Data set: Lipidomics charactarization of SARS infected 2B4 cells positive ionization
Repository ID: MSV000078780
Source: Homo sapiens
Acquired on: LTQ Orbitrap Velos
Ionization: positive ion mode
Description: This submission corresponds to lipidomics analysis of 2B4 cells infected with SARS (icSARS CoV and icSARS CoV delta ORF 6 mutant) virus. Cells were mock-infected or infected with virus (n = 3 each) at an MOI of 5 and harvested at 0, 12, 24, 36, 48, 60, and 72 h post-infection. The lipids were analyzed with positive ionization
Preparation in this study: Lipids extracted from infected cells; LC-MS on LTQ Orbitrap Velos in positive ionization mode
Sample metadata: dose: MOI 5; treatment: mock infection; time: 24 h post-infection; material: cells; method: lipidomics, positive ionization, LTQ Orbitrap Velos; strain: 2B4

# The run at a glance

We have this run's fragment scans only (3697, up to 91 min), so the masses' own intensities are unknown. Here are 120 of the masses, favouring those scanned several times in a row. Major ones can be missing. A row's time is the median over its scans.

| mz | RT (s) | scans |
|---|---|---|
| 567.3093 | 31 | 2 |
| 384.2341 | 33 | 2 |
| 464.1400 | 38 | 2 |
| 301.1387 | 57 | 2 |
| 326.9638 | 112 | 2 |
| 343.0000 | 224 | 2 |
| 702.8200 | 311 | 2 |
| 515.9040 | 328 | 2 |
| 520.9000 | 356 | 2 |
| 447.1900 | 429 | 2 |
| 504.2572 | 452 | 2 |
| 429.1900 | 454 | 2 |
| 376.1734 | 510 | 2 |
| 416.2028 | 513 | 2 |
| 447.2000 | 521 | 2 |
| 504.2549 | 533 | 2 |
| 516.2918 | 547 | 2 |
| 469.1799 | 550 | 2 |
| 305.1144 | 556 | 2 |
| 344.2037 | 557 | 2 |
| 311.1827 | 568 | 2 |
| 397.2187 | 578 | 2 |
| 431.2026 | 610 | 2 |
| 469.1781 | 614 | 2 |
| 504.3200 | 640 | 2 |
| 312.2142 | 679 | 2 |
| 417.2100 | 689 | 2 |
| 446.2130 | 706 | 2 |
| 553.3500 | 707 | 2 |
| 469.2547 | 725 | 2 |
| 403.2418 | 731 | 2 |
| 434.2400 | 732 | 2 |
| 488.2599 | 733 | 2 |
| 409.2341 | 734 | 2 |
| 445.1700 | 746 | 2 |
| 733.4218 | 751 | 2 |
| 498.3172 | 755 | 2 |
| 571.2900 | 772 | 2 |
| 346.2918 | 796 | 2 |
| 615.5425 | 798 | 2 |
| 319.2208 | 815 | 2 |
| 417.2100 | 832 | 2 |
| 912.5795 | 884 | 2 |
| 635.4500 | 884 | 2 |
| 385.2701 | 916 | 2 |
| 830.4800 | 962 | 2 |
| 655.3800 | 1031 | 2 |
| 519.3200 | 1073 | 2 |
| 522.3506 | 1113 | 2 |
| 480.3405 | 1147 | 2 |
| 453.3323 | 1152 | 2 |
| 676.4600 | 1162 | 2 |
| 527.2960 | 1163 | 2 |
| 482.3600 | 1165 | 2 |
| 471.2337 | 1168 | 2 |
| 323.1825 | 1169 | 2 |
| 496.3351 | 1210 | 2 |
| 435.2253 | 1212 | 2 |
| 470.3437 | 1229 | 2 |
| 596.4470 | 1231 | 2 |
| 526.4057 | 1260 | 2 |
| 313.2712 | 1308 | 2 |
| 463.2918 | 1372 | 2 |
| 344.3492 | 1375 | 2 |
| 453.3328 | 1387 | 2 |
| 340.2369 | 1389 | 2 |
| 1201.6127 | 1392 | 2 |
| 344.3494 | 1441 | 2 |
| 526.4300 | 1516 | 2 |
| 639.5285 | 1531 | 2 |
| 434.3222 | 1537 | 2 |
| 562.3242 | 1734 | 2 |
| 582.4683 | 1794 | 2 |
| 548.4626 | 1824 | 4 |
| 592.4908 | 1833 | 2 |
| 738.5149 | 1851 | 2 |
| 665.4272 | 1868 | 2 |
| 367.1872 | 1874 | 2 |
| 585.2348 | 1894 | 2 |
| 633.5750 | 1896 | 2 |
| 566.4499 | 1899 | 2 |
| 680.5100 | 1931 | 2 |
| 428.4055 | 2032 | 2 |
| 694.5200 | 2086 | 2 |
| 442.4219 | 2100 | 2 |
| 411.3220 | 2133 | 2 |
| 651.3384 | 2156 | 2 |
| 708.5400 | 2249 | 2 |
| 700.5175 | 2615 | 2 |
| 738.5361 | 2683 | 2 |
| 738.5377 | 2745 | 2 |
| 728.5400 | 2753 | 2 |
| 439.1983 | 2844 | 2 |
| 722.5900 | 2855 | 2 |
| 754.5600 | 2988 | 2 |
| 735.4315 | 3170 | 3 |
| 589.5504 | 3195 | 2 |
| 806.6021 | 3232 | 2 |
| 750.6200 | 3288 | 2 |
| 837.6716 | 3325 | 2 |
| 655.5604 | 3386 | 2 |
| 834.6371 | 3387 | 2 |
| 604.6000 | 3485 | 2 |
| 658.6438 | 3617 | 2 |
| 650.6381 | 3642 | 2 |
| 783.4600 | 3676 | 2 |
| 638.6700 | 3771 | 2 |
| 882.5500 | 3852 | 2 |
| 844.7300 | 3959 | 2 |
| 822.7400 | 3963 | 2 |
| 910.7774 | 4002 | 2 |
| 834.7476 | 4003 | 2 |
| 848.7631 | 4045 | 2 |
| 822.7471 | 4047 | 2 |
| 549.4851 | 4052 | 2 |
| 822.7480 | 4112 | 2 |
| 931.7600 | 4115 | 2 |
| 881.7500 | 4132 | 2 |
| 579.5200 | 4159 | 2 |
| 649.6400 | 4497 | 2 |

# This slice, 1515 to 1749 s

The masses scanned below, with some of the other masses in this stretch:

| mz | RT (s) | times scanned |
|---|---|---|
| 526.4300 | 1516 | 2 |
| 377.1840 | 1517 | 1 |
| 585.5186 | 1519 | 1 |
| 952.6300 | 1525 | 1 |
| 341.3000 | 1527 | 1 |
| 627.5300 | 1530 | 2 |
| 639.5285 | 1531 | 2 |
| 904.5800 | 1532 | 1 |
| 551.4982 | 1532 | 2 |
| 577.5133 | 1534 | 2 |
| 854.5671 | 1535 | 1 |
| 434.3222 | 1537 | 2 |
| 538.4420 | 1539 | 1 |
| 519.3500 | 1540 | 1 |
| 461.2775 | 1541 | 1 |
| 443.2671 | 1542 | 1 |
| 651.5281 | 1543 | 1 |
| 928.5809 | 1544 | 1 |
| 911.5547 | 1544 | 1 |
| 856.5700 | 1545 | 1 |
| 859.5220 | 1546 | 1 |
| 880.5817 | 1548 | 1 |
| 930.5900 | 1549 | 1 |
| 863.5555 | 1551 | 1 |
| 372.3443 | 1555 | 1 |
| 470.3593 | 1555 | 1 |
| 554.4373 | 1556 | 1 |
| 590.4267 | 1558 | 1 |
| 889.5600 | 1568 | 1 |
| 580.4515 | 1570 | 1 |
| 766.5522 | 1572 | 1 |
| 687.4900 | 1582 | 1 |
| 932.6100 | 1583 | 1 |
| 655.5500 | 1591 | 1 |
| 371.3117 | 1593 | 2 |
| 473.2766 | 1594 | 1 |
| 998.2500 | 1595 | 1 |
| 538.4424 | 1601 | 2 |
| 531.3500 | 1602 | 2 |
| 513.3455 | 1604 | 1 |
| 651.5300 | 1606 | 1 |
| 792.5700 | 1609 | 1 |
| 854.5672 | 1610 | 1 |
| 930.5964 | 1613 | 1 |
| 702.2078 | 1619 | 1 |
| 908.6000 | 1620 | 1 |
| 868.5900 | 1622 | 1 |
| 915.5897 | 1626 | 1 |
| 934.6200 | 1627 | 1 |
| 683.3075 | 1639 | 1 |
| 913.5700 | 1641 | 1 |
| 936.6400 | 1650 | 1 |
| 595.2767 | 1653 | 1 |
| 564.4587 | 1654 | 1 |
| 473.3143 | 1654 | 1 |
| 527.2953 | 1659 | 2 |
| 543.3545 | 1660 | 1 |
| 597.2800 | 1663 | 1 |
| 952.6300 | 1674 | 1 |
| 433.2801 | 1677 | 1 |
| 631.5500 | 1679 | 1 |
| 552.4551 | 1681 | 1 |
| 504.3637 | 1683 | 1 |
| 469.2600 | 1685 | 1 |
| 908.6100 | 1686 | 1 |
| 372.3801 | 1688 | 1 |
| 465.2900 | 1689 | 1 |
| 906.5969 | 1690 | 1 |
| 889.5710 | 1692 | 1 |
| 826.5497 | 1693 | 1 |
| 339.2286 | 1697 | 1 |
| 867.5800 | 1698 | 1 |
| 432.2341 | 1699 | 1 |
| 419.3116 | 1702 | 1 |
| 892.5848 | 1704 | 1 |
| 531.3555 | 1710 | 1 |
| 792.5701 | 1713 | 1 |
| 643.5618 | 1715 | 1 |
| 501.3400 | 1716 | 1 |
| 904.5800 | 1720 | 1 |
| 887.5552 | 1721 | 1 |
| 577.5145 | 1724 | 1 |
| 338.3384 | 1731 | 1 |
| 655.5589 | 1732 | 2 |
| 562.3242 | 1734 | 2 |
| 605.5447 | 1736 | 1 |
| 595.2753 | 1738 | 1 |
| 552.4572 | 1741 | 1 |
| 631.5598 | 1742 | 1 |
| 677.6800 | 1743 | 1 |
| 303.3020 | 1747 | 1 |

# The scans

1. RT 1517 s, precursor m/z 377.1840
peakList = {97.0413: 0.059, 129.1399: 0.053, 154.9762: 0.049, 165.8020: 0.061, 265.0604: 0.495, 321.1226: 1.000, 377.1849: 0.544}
Tentative composition C21H30O4P+. A better scan would help confirm this.

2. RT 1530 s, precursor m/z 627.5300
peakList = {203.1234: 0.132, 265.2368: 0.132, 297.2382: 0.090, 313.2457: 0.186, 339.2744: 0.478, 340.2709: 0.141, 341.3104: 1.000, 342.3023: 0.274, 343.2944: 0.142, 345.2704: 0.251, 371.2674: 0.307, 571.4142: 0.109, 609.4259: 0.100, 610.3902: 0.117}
Ion formula C41H71O4+; adduct and structure open. A better scan would help confirm this. Some main peaks are unassigned, so the spectrum may be mixed.

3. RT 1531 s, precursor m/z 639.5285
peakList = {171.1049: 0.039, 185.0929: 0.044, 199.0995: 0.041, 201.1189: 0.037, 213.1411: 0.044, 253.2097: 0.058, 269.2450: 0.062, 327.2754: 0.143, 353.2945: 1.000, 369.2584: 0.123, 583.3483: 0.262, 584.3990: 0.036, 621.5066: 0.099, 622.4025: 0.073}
Ion formula C42H71O4+; adduct and structure open. A better scan would help confirm this. Some main peaks are unassigned, so the spectrum may be mixed.

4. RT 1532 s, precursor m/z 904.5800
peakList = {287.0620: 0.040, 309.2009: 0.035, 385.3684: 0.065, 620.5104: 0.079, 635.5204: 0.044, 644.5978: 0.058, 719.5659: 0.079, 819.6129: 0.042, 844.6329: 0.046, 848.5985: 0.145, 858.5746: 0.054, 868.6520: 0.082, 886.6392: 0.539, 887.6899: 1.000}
Tentative composition C47H87NO13P+. A better scan would help confirm this. Some main peaks are unassigned, so the spectrum may be mixed.

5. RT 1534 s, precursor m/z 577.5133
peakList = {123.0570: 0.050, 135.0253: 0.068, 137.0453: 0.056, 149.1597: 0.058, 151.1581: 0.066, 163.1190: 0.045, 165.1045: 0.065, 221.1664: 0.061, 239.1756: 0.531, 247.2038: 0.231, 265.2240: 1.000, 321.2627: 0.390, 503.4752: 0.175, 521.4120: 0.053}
Ion formula C37H69O4+; adduct and structure open. A better scan would help confirm this.

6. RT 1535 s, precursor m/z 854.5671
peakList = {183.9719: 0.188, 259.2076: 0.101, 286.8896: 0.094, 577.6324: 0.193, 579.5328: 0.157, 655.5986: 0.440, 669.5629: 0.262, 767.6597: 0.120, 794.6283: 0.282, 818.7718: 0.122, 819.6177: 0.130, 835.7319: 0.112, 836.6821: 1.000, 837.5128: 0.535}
Tentative composition C43H85NO13P+. A better scan would help confirm this. Some main peaks are unassigned, so the spectrum may be mixed.

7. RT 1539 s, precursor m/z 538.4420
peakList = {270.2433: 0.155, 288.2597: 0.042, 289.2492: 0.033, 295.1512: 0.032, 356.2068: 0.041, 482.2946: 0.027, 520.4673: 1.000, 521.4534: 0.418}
Tentative composition C32H60NO5+. A better scan would help confirm this.

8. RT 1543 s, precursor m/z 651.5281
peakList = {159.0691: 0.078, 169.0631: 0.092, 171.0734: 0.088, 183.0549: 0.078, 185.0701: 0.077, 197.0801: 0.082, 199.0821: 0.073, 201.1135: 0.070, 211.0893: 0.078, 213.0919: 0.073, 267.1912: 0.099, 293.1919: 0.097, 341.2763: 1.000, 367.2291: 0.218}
Ion formula C43H71O4+; adduct and structure open. A better scan would help confirm this. Some main peaks are unassigned, so the spectrum may be mixed.

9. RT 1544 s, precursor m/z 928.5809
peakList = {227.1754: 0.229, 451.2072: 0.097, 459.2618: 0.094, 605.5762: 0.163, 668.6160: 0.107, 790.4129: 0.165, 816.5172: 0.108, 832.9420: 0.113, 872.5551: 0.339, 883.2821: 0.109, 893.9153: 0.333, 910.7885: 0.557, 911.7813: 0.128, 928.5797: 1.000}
Tentative composition C49H87NO13P+. A better scan would help confirm this.

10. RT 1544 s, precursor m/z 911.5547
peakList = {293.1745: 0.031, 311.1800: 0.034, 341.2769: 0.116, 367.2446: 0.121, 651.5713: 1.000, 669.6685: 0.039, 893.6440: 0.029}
Tentative composition C49H84O13P+. A better scan would help confirm this.

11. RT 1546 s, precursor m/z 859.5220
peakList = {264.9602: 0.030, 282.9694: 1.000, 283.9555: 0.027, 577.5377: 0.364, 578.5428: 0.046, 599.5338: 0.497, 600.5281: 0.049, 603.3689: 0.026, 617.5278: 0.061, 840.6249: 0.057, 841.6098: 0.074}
Tentative composition C43H81NaO13P+. A better scan would help confirm this.

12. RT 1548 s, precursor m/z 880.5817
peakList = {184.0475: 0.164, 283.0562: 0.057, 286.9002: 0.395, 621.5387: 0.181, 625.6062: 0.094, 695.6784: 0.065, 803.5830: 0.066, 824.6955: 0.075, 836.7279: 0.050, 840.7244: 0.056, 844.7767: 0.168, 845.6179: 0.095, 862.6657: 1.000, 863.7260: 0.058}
Tentative composition C45H87NO13P+. This ion alone may not settle the call. Some main peaks are unassigned, so the spectrum may be mixed.

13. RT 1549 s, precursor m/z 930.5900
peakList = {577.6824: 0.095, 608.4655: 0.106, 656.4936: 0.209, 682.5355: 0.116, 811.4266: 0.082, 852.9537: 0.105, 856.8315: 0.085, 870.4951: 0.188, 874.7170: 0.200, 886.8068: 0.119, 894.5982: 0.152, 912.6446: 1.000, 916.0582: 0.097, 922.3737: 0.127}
Tentative composition C49H87NO13P+. What was isolated is the M+2 isotope of that ion.

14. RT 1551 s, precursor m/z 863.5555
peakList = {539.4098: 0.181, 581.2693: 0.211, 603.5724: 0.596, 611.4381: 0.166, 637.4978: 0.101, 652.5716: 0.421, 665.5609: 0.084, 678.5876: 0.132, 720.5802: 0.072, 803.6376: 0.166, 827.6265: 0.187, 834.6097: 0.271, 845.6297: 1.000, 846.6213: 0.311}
Tentative composition C45H84O13P+. A better scan would help confirm this.

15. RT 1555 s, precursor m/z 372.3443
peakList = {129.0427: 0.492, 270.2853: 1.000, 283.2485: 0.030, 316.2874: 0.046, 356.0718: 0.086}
Tentative composition C22H46NO3+. A better scan would help confirm this.

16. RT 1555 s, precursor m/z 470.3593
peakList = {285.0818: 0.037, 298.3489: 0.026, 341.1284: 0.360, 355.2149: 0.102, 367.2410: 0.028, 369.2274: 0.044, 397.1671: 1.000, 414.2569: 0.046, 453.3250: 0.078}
Ion formula C30H48NO3+; adduct and structure open. A better scan would help confirm this. Some main peaks are unassigned, so the spectrum may be mixed.

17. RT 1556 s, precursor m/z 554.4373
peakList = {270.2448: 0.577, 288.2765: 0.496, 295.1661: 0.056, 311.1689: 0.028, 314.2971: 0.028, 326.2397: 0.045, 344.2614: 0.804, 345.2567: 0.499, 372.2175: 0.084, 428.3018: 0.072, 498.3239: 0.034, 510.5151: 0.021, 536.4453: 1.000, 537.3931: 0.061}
Tentative composition C32H60NO6+. A better scan would help confirm this.

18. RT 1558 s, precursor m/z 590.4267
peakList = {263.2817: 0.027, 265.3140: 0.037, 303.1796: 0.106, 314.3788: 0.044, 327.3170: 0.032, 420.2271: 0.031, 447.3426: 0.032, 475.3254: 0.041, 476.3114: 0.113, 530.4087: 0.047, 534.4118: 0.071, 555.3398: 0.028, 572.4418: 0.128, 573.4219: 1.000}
Candidate ion formulas, none certain: C37H56N3O3+, score 0.10.

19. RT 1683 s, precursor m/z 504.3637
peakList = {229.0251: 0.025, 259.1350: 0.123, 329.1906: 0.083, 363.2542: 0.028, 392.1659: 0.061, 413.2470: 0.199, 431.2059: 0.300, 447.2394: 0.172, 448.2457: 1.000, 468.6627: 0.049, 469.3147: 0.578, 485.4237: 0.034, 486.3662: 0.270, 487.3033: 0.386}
Tentative composition C30H50NO5+. A better scan would help confirm this. Some main peaks are unassigned, so the spectrum may be mixed.

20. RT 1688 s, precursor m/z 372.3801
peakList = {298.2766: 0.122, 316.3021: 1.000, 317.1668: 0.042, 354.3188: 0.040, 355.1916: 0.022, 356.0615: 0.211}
Ion formula C23H50NO2+; adduct and structure open. A better scan would help confirm this. Some main peaks are unassigned, so the spectrum may be mixed.

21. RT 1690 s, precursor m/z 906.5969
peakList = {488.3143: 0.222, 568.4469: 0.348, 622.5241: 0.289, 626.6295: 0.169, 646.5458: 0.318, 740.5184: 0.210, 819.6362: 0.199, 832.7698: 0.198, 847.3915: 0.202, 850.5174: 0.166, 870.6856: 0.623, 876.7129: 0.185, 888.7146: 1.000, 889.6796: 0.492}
Tentative composition C47H89NO13P+. This ion alone may not settle the call. Some main peaks are unassigned, so the spectrum may be mixed.

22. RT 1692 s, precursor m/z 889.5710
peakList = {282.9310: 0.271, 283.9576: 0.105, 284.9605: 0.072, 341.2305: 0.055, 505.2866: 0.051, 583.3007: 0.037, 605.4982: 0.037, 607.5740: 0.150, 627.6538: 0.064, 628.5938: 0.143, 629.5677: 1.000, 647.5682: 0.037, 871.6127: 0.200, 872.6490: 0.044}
Likely the lipid PI 38:3 (C47H85O13P, [M+H]+). A better scan would help confirm this.

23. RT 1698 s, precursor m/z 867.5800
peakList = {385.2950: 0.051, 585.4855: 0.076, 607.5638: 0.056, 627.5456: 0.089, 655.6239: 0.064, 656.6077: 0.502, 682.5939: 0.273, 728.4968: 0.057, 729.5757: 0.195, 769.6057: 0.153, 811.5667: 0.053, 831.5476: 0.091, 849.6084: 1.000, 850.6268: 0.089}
Tentative composition C47H84N2O10P+. This ion alone may not settle the call.

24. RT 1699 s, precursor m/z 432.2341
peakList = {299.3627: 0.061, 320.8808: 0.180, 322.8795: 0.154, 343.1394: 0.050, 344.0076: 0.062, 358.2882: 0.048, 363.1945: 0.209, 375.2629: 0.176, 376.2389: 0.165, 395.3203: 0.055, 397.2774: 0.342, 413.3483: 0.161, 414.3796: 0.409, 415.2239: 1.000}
Tentative composition C24H34NO6+. A better scan would help confirm this. Some main peaks are unassigned, so the spectrum may be mixed.

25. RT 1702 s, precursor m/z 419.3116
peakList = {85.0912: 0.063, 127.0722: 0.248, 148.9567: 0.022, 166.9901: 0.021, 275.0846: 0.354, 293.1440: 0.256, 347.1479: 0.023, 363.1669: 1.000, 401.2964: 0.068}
Ion formula C26H43O4+; adduct and structure open. A better scan would help confirm this. Some main peaks are unassigned, so the spectrum may be mixed.

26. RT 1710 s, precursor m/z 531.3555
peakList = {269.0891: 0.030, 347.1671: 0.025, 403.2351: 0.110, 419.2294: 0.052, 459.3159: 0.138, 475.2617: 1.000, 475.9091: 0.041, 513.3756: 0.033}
Tentative composition C32H52O4P+. A better scan would help confirm this. Some main peaks are unassigned, so the spectrum may be mixed.

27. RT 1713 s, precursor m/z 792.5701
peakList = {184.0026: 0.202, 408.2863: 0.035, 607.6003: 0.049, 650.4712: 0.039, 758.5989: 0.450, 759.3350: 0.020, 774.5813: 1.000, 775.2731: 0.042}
Tentative composition C42H83NO10P+. A better scan would help confirm this. Some main peaks are unassigned, so the spectrum may be mixed.

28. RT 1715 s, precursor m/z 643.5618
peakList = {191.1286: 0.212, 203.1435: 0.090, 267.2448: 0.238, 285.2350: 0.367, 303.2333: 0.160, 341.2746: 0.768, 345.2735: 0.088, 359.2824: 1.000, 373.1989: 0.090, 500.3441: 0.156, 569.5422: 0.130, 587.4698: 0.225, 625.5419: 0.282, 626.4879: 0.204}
Ion formula C42H75O4+; adduct and structure open. A better scan would help confirm this. Some main peaks are unassigned, so the spectrum may be mixed.

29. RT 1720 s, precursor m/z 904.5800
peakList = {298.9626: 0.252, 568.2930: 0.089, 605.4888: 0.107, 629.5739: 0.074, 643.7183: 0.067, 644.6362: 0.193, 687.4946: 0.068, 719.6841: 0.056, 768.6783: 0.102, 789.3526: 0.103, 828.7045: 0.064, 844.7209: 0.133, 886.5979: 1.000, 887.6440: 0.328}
Tentative composition C47H87NO13P+. A better scan would help confirm this. Some main peaks are unassigned, so the spectrum may be mixed.

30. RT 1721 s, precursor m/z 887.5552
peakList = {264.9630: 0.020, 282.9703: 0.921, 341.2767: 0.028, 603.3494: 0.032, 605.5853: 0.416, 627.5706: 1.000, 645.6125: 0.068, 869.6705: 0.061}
Ion formula C45H85NaO13P+; adduct and structure open. A better scan would help confirm this.

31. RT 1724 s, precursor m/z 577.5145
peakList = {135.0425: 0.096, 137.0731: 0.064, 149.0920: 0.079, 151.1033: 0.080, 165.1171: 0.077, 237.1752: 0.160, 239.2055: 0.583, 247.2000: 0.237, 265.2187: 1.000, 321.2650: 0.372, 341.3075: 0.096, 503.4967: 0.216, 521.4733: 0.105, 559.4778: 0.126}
Ion formula C37H69O4+; adduct and structure open. A better scan would help confirm this.

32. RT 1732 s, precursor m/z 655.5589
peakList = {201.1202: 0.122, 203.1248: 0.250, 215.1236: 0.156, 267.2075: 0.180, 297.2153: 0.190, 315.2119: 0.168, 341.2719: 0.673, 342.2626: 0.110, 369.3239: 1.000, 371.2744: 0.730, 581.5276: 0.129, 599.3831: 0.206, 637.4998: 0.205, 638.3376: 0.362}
Ion formula C43H75O4+; adduct and structure open. A better scan would help confirm this.

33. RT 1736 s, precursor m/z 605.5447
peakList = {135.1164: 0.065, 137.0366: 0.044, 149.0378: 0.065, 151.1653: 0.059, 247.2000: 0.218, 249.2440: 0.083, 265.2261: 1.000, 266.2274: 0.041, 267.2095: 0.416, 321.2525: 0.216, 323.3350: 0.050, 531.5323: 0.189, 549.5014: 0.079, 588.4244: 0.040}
Tentative composition C39H73O4+.

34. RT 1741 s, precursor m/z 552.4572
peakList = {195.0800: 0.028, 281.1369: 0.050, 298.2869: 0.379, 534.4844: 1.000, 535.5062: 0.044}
Tentative composition C33H62NO5+. A better scan would help confirm this.

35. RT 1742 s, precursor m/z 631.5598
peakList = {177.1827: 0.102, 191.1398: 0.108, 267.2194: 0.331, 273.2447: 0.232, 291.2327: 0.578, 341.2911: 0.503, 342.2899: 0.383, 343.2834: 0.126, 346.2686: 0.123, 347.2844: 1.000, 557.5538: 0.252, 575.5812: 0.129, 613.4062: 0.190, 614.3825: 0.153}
Ion formula C41H75O4+; adduct and structure open. A better scan would help confirm this.

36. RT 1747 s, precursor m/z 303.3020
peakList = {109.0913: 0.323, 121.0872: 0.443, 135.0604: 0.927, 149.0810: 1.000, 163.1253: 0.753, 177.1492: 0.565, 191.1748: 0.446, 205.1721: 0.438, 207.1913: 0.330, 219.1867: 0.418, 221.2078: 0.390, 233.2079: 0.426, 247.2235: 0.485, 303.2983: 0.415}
Ion formula C22H39+; adduct and structure open. A better scan would help confirm this. Some main peaks are unassigned, so the spectrum may be mixed.

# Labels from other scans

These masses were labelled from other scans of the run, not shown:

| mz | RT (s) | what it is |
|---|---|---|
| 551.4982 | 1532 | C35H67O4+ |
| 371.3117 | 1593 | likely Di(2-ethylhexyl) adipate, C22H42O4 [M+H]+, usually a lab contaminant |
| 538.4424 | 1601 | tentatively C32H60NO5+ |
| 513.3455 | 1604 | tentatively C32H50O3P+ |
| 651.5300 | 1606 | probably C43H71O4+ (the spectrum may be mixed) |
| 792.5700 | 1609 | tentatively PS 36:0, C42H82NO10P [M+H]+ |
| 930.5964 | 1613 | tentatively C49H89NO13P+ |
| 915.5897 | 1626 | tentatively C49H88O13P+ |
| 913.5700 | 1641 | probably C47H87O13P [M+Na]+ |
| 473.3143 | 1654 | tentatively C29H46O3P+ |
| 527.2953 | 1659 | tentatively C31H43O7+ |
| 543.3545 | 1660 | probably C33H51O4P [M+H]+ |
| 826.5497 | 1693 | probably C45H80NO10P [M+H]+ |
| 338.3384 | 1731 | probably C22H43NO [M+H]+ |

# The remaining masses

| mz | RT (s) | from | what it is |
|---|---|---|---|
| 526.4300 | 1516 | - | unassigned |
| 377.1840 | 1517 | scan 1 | tentatively C21H30O4P+ |
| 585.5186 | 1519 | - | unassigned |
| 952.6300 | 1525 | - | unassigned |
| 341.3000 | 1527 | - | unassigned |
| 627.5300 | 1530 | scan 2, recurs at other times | probably C41H71O4+ (the spectrum may be mixed) (perhaps background, or a peak's tail) |
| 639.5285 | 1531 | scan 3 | probably C42H71O4+ (the spectrum may be mixed) |
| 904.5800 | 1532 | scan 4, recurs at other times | tentatively C47H87NO13P+ (the spectrum may be mixed) (perhaps background, or a peak's tail) |
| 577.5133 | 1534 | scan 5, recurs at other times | probably C37H69O4+ (perhaps background, or a peak's tail) |
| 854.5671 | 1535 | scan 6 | tentatively C43H85NO13P+ (the spectrum may be mixed) |
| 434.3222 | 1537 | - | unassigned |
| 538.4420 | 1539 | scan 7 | tentatively C32H60NO5+ |
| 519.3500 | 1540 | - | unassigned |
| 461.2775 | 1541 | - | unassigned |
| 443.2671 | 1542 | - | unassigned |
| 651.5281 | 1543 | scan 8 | probably C43H71O4+ (the spectrum may be mixed) |
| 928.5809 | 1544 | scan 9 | tentatively C49H87NO13P+ |
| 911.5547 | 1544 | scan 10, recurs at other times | tentatively C49H84O13P+ (perhaps background, or a peak's tail) |
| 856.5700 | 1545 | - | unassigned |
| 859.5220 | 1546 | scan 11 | tentatively C43H81NaO13P+ |
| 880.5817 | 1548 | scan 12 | tentatively C45H87NO13P+ (the spectrum may be mixed) |
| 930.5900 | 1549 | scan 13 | perhaps an isotope peak of C49H87NO13P+ |
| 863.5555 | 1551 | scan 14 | tentatively C45H84O13P+ |
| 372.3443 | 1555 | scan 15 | tentatively C22H46NO3+ |
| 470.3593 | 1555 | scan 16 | probably C30H48NO3+ (the spectrum may be mixed) |
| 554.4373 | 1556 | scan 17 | tentatively C32H60NO6+ |
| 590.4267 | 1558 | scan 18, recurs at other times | unassigned (perhaps background, or a peak's tail) |
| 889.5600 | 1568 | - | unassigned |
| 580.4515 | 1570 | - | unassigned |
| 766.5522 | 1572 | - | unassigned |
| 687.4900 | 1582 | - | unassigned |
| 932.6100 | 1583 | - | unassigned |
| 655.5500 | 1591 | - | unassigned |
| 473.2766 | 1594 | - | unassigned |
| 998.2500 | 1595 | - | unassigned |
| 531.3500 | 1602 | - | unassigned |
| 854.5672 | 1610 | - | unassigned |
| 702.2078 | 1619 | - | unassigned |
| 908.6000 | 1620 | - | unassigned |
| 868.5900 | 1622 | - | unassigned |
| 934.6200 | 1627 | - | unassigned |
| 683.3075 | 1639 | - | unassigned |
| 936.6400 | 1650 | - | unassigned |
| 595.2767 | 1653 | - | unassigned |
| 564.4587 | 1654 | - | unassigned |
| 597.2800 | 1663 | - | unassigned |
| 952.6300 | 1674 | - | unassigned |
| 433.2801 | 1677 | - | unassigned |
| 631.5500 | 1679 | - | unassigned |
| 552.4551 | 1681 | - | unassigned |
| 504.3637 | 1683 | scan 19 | tentatively C30H50NO5+ (the spectrum may be mixed) |
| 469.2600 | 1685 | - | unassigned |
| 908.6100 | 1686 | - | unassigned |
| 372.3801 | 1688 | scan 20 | probably C23H50NO2+ (the spectrum may be mixed) |
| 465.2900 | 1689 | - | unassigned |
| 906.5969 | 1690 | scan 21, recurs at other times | tentatively C47H89NO13P+ (the spectrum may be mixed) (perhaps background, or a peak's tail) |
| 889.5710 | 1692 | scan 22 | likely PI 38:3, C47H85O13P [M+H]+ |
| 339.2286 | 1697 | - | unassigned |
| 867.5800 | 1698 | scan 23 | tentatively C47H84N2O10P+ |
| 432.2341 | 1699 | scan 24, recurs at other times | tentatively C24H34NO6+ (the spectrum may be mixed) (perhaps background, or a peak's tail) |
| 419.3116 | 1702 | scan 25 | probably C26H43O4+ (the spectrum may be mixed) |
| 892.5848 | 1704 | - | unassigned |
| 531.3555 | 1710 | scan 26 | tentatively C32H52O4P+ (the spectrum may be mixed) |
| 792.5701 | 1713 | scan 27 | tentatively C42H83NO10P+ (the spectrum may be mixed) |
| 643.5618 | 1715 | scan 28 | probably C42H75O4+ (the spectrum may be mixed) |
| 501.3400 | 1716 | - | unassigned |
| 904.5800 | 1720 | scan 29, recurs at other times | tentatively C47H87NO13P+ (the spectrum may be mixed) (perhaps background, or a peak's tail) |
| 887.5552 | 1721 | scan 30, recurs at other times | probably C45H85NaO13P+ (perhaps background, or a peak's tail) |
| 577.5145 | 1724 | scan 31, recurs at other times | probably C37H69O4+ (perhaps background, or a peak's tail) |
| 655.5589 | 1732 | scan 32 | probably C43H75O4+ |
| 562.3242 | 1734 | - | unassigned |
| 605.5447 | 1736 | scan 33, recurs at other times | tentatively C39H73O4+ (perhaps background, or a peak's tail) |
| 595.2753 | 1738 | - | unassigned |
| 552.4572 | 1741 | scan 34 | tentatively C33H62NO5+ |
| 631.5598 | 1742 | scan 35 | probably C41H75O4+ |
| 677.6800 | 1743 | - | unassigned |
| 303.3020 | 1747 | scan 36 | probably C22H39+ (the spectrum may be mixed) |